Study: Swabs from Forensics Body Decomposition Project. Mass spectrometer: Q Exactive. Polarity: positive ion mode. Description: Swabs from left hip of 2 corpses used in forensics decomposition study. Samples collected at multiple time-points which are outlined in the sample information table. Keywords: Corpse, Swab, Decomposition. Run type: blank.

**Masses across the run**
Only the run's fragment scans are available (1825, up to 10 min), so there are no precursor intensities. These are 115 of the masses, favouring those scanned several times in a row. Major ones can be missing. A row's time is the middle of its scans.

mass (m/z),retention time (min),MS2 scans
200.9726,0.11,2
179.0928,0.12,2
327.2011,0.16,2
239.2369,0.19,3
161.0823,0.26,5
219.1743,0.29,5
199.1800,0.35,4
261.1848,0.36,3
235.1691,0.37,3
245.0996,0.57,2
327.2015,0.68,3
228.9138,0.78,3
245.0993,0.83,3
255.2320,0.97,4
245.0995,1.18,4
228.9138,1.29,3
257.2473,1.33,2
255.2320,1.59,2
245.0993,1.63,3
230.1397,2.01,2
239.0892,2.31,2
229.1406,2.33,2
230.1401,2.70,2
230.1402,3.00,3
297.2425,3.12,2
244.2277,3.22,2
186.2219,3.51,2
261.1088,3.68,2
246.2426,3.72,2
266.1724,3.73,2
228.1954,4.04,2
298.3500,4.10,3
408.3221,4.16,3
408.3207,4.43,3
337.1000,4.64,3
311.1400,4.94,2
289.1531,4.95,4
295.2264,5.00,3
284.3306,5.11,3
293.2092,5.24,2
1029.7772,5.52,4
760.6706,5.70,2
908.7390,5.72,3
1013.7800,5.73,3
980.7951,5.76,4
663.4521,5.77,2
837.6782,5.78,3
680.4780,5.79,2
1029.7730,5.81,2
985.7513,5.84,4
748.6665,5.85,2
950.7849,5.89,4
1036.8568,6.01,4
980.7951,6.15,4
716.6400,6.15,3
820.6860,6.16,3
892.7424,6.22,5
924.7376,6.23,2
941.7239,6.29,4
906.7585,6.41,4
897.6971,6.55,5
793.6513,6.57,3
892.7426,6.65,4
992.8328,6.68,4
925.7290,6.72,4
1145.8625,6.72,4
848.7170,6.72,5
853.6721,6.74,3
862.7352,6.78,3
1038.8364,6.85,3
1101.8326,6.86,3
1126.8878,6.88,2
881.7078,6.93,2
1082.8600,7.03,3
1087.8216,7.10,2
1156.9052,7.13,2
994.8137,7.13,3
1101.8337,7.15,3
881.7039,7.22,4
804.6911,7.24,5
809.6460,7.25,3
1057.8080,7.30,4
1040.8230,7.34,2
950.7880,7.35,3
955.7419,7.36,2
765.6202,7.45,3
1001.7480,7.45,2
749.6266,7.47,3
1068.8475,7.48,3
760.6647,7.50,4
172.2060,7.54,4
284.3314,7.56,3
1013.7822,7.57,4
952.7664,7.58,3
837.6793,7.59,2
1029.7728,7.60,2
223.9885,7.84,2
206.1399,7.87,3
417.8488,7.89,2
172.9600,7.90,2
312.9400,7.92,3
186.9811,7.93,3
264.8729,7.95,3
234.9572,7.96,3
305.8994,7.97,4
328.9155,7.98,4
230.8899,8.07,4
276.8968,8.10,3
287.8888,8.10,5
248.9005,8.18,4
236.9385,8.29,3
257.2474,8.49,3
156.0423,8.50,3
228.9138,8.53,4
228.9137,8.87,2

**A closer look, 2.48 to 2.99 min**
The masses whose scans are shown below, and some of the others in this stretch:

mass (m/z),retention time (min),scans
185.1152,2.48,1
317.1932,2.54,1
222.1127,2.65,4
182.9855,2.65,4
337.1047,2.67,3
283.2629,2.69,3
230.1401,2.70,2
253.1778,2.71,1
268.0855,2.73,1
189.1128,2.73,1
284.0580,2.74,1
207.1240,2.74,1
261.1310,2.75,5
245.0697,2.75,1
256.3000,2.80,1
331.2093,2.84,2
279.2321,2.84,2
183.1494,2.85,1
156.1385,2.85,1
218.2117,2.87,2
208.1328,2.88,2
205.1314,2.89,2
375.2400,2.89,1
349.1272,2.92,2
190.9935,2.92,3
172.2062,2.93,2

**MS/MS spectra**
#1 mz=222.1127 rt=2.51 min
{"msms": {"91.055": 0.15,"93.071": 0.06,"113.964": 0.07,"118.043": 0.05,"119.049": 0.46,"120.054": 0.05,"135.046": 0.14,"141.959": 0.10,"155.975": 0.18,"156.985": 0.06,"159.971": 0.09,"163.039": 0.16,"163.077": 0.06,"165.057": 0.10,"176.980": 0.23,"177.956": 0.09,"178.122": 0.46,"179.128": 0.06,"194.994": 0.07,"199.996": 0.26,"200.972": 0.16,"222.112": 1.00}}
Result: Ion formula probably C12H16NO3+.

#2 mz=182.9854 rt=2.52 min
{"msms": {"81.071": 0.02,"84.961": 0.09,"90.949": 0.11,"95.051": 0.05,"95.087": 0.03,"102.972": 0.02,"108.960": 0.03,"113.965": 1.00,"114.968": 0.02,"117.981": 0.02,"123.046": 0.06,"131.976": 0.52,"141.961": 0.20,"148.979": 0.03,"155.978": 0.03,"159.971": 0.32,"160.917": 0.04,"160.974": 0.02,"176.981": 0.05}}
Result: Reads as inorganic or metal-containing ion.

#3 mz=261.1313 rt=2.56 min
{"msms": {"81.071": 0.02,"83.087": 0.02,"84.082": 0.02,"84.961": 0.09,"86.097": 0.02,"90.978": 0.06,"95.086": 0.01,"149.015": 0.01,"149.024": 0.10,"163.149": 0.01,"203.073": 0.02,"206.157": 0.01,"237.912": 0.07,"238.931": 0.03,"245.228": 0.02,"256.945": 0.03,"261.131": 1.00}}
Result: By mass alone: 163.149 C12H19+, 95.086 C7H11+, 86.097 C5H12N+, 84.082 C5H10N+, 83.087 C6H11+, 81.071 C6H9+. Often a marker: 86.097 (leucine or isoleucine immonium), 84.082 (lysine or pipecolate immonium); isomers are possible.

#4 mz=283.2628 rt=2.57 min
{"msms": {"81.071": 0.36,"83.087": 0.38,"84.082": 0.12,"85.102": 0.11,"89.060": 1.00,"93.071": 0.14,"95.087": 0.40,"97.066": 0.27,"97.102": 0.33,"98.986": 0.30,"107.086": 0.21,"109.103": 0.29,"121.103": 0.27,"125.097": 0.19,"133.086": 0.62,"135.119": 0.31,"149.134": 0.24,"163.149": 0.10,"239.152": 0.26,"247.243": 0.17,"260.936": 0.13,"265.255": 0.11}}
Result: Losses from the precursor: 2 H2O to 247.243. By mass alone: 109.103 C8H13+, 97.102 C7H13+, 97.066 C6H9O+, 95.087 C7H11+, 89.060 C4H9O2+, 85.102 C6H13+, 83.087 C6H11+, 81.071 C6H9+. Often a marker: 89.060 (polyethylene glycol unit); isomers are possible.

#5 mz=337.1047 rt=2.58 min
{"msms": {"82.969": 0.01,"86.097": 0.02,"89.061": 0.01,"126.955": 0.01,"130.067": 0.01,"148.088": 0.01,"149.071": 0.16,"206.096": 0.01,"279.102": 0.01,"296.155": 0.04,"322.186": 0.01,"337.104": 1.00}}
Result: By mass alone: 89.061 C4H9O2+, 86.097 C5H12N+.

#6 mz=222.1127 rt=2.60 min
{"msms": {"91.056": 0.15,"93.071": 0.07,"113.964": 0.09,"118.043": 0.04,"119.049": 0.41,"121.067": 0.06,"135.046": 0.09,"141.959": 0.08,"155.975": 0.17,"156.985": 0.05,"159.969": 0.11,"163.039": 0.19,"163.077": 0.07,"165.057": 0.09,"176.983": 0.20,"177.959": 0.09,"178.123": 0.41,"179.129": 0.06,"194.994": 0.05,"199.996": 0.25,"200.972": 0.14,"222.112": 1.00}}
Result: C12H16NO3+; most likely C12H15NO3 as [M+H]+. No structure assigned.

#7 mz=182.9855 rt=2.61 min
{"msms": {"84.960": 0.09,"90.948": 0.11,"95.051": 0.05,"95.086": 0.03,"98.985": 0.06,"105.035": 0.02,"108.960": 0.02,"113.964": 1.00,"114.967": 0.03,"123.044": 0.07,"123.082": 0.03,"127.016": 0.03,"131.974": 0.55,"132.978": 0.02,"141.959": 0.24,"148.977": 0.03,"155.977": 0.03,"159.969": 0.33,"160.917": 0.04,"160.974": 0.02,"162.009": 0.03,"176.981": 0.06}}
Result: Reads as inorganic or metal-containing ion.

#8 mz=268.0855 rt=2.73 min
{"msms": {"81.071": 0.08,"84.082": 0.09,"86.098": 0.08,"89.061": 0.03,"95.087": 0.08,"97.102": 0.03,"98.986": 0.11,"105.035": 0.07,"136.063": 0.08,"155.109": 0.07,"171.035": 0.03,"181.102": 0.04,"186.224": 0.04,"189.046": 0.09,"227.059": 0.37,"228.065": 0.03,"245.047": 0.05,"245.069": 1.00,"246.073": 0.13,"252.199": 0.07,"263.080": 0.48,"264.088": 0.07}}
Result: By mass alone: 95.087 C7H11+, 86.098 C5H12N+, 84.082 C5H10N+, 81.071 C6H9+.

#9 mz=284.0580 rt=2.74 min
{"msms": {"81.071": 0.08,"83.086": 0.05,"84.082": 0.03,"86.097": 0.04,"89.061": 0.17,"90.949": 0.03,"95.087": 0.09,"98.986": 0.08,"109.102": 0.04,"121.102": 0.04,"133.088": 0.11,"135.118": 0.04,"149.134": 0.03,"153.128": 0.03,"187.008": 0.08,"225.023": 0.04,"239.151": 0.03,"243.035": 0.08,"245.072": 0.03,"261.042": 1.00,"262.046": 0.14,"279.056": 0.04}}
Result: By mass alone: 95.087 C7H11+, 89.061 C4H9O2+, 81.071 C6H9+. Often a marker: 89.061 (polyethylene glycol unit); isomers are possible.

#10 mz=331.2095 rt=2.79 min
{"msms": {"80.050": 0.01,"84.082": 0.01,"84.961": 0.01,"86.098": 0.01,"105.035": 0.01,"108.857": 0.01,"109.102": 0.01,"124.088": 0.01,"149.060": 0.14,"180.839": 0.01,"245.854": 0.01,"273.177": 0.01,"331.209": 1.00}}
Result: Ion formula C15H32NaO6+; adduct and structure open. Another ion of the same compound would help confirm this.

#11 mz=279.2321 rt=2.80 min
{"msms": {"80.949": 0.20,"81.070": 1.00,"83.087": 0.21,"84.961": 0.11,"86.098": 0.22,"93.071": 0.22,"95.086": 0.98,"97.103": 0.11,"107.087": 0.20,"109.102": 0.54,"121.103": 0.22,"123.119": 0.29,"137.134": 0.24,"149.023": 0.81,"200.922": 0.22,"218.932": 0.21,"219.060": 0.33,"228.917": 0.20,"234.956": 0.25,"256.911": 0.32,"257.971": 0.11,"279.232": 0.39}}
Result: By mass alone: 137.134 C10H17+, 121.103 C9H13+, 109.102 C8H13+, 107.087 C8H11+, 97.103 C7H13+, 95.086 C7H11+, 93.071 C7H9+, 86.098 C5H12N+, 83.087 C6H11+, 81.070 C6H9+. Often a marker: 86.098 (leucine or isoleucine immonium); isomers are possible.

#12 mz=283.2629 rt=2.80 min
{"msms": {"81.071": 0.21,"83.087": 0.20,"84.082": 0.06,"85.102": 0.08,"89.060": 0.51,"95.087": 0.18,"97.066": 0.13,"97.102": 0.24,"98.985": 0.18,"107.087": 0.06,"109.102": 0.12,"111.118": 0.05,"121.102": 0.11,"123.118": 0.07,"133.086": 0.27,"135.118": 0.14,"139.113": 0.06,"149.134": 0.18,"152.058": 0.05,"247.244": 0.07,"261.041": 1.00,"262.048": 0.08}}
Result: Ion formula C18H35O2+; adduct and structure open.
Peaks: 81.071 = C6H9+; 83.087 = C6H11+; 85.102 = C6H13+; 95.087 = C7H11+; 97.066 = C6H9O+; 97.102 = C7H13+; 107.087 = C8H11+; 109.102 = C8H13+; 111.118 = C8H15+; 121.102 = C9H13+; 123.118 = C9H15+; 135.118 = C10H15+; 139.113 = C9H15O+; 247.244 = C18H31+ (2 H2O lost)

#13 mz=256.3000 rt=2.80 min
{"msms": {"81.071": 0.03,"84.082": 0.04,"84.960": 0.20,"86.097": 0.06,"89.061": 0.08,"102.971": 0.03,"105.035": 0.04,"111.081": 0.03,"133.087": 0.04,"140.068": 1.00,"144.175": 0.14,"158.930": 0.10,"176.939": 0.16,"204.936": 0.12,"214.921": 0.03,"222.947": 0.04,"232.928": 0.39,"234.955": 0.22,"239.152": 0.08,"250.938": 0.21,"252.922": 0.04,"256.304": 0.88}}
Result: By mass alone: 144.175 C9H22N+, 86.097 C5H12N+.

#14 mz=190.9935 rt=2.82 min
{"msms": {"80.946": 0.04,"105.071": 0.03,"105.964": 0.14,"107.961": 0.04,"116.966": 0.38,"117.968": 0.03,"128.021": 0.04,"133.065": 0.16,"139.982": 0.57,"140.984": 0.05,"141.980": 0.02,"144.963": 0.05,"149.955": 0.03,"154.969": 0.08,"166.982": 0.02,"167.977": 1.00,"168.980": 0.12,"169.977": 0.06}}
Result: Reads as inorganic or metal-containing ion.

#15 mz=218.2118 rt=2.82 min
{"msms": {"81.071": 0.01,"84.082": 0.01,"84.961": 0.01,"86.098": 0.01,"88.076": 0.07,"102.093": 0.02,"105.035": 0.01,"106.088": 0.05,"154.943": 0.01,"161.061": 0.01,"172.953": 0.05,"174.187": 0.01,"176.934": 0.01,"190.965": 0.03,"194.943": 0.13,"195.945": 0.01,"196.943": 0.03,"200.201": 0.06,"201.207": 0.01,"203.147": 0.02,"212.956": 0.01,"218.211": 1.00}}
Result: Ion formula C12H28NO2+; adduct and structure open.

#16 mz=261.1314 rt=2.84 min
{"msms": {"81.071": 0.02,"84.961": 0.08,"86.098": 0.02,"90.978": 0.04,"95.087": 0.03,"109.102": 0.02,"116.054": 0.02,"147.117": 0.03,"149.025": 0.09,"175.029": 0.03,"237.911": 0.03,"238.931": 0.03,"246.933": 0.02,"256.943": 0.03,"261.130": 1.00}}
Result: By mass alone: 147.117 C11H15+, 109.102 C8H13+, 95.087 C7H11+, 86.098 C5H12N+, 81.071 C6H9+. Often a marker: 86.098 (leucine or isoleucine immonium); isomers are possible.

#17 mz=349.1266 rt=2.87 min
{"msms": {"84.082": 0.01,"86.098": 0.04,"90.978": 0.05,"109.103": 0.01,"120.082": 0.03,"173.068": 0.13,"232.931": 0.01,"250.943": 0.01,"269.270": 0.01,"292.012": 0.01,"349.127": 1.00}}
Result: By mass alone: 120.082 C8H10N+, 109.103 C8H13+, 86.098 C5H12N+, 84.082 C5H10N+. Often a marker: 120.082 (phenylalanine immonium), 86.098 (leucine or isoleucine immonium); isomers are possible.

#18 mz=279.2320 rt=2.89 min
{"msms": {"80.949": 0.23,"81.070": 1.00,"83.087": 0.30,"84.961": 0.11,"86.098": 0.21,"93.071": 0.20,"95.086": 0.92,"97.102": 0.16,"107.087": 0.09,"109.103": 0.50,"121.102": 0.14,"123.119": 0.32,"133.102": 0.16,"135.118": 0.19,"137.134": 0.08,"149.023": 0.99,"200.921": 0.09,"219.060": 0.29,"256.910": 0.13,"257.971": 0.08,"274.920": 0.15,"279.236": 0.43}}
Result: By mass alone: 137.134 C10H17+, 135.118 C10H15+, 133.102 C10H13+, 121.102 C9H13+, 107.087 C8H11+, 97.102 C7H13+, 95.086 C7H11+, 93.071 C7H9+, 86.098 C5H12N+, 83.087 C6H11+, 81.070 C6H9+. Often a marker: 86.098 (leucine or isoleucine immonium); isomers are possible.

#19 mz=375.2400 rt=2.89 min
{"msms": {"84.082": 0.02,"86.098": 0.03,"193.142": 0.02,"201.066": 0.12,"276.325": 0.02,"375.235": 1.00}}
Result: By mass alone: 86.098 C5H12N+, 84.082 C5H10N+. Often a marker: 86.098 (leucine or isoleucine immonium), 84.082 (lysine or pipecolate immonium); isomers are possible.

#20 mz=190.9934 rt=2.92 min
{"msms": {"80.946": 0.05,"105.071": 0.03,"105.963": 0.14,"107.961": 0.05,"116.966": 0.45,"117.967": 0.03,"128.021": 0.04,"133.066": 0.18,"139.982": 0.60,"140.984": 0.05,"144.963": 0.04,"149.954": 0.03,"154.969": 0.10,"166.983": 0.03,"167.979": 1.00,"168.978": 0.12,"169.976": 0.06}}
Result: Reads as inorganic or metal-containing ion.

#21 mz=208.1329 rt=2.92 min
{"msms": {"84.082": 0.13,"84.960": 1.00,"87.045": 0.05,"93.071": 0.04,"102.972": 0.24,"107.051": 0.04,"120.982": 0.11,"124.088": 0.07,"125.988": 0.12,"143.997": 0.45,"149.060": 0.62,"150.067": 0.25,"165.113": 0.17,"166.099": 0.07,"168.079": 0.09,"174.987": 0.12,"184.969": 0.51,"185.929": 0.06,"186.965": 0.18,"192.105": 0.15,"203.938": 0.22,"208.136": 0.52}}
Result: Losses from the precursor: C3H9N to 149.060. By mass alone: 87.045 C4H7O2+, 84.082 C5H10N+.

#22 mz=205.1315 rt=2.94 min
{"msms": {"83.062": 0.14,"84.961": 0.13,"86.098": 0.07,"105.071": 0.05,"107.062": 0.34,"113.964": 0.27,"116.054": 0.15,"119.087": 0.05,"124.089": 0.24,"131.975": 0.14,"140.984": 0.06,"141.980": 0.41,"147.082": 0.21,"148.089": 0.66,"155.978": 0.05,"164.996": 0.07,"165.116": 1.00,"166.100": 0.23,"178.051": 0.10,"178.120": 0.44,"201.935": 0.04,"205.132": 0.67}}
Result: Ion formula probably C10H18N2NaO+. Another ion of the same compound would help confirm this.

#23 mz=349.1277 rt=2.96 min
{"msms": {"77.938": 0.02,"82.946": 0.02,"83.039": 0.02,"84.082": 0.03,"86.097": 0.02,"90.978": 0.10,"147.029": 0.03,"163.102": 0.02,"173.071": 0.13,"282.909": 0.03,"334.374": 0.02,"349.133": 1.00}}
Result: By mass alone: 86.097 C5H12N+, 84.082 C5H10N+. Often a marker: 86.097 (leucine or isoleucine immonium), 84.082 (lysine or pipecolate immonium); isomers are possible.

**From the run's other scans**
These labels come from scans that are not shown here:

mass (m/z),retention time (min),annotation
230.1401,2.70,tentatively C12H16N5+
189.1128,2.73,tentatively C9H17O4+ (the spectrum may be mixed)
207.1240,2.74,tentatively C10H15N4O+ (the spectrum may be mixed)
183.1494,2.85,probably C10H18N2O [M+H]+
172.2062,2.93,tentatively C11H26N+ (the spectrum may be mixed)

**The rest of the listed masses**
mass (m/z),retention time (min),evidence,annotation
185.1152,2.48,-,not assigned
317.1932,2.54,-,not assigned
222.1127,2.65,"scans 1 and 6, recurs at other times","probably C12H15NO3 [M+H]+ (perhaps background, or a peak's tail)"
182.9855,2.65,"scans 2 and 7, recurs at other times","probably an inorganic or metal-containing ion (perhaps background, or a peak's tail)"
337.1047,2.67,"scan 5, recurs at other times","not assigned (perhaps background, or a peak's tail)"
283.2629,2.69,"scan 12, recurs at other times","C18H35O2+ (perhaps background, or a peak's tail)"
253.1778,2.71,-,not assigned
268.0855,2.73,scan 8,not assigned
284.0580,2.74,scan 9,not assigned
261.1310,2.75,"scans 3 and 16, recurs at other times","not assigned (perhaps background, or a peak's tail)"
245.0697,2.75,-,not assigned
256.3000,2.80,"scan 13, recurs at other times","not assigned (perhaps background, or a peak's tail)"
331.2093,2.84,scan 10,probably C15H32NaO6+
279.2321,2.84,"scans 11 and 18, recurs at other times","not assigned (perhaps background, or a peak's tail)"
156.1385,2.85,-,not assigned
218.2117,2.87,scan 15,probably C12H28NO2+
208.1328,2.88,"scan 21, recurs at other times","not assigned (perhaps background, or a peak's tail)"
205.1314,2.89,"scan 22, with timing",probably [M+Na]+ of the molecule that gives 183.1494 (C10H18N2O)
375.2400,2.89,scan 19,not assigned
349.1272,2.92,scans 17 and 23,not assigned
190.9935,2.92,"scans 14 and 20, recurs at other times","probably an inorganic or metal-containing ion (perhaps background, or a peak's tail)"

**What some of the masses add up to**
- At 2.85 min, 2 masses probably come from one molecule, C10H18N2O: 183.1494 [M+H]+ and 205.1314 [M+Na]+.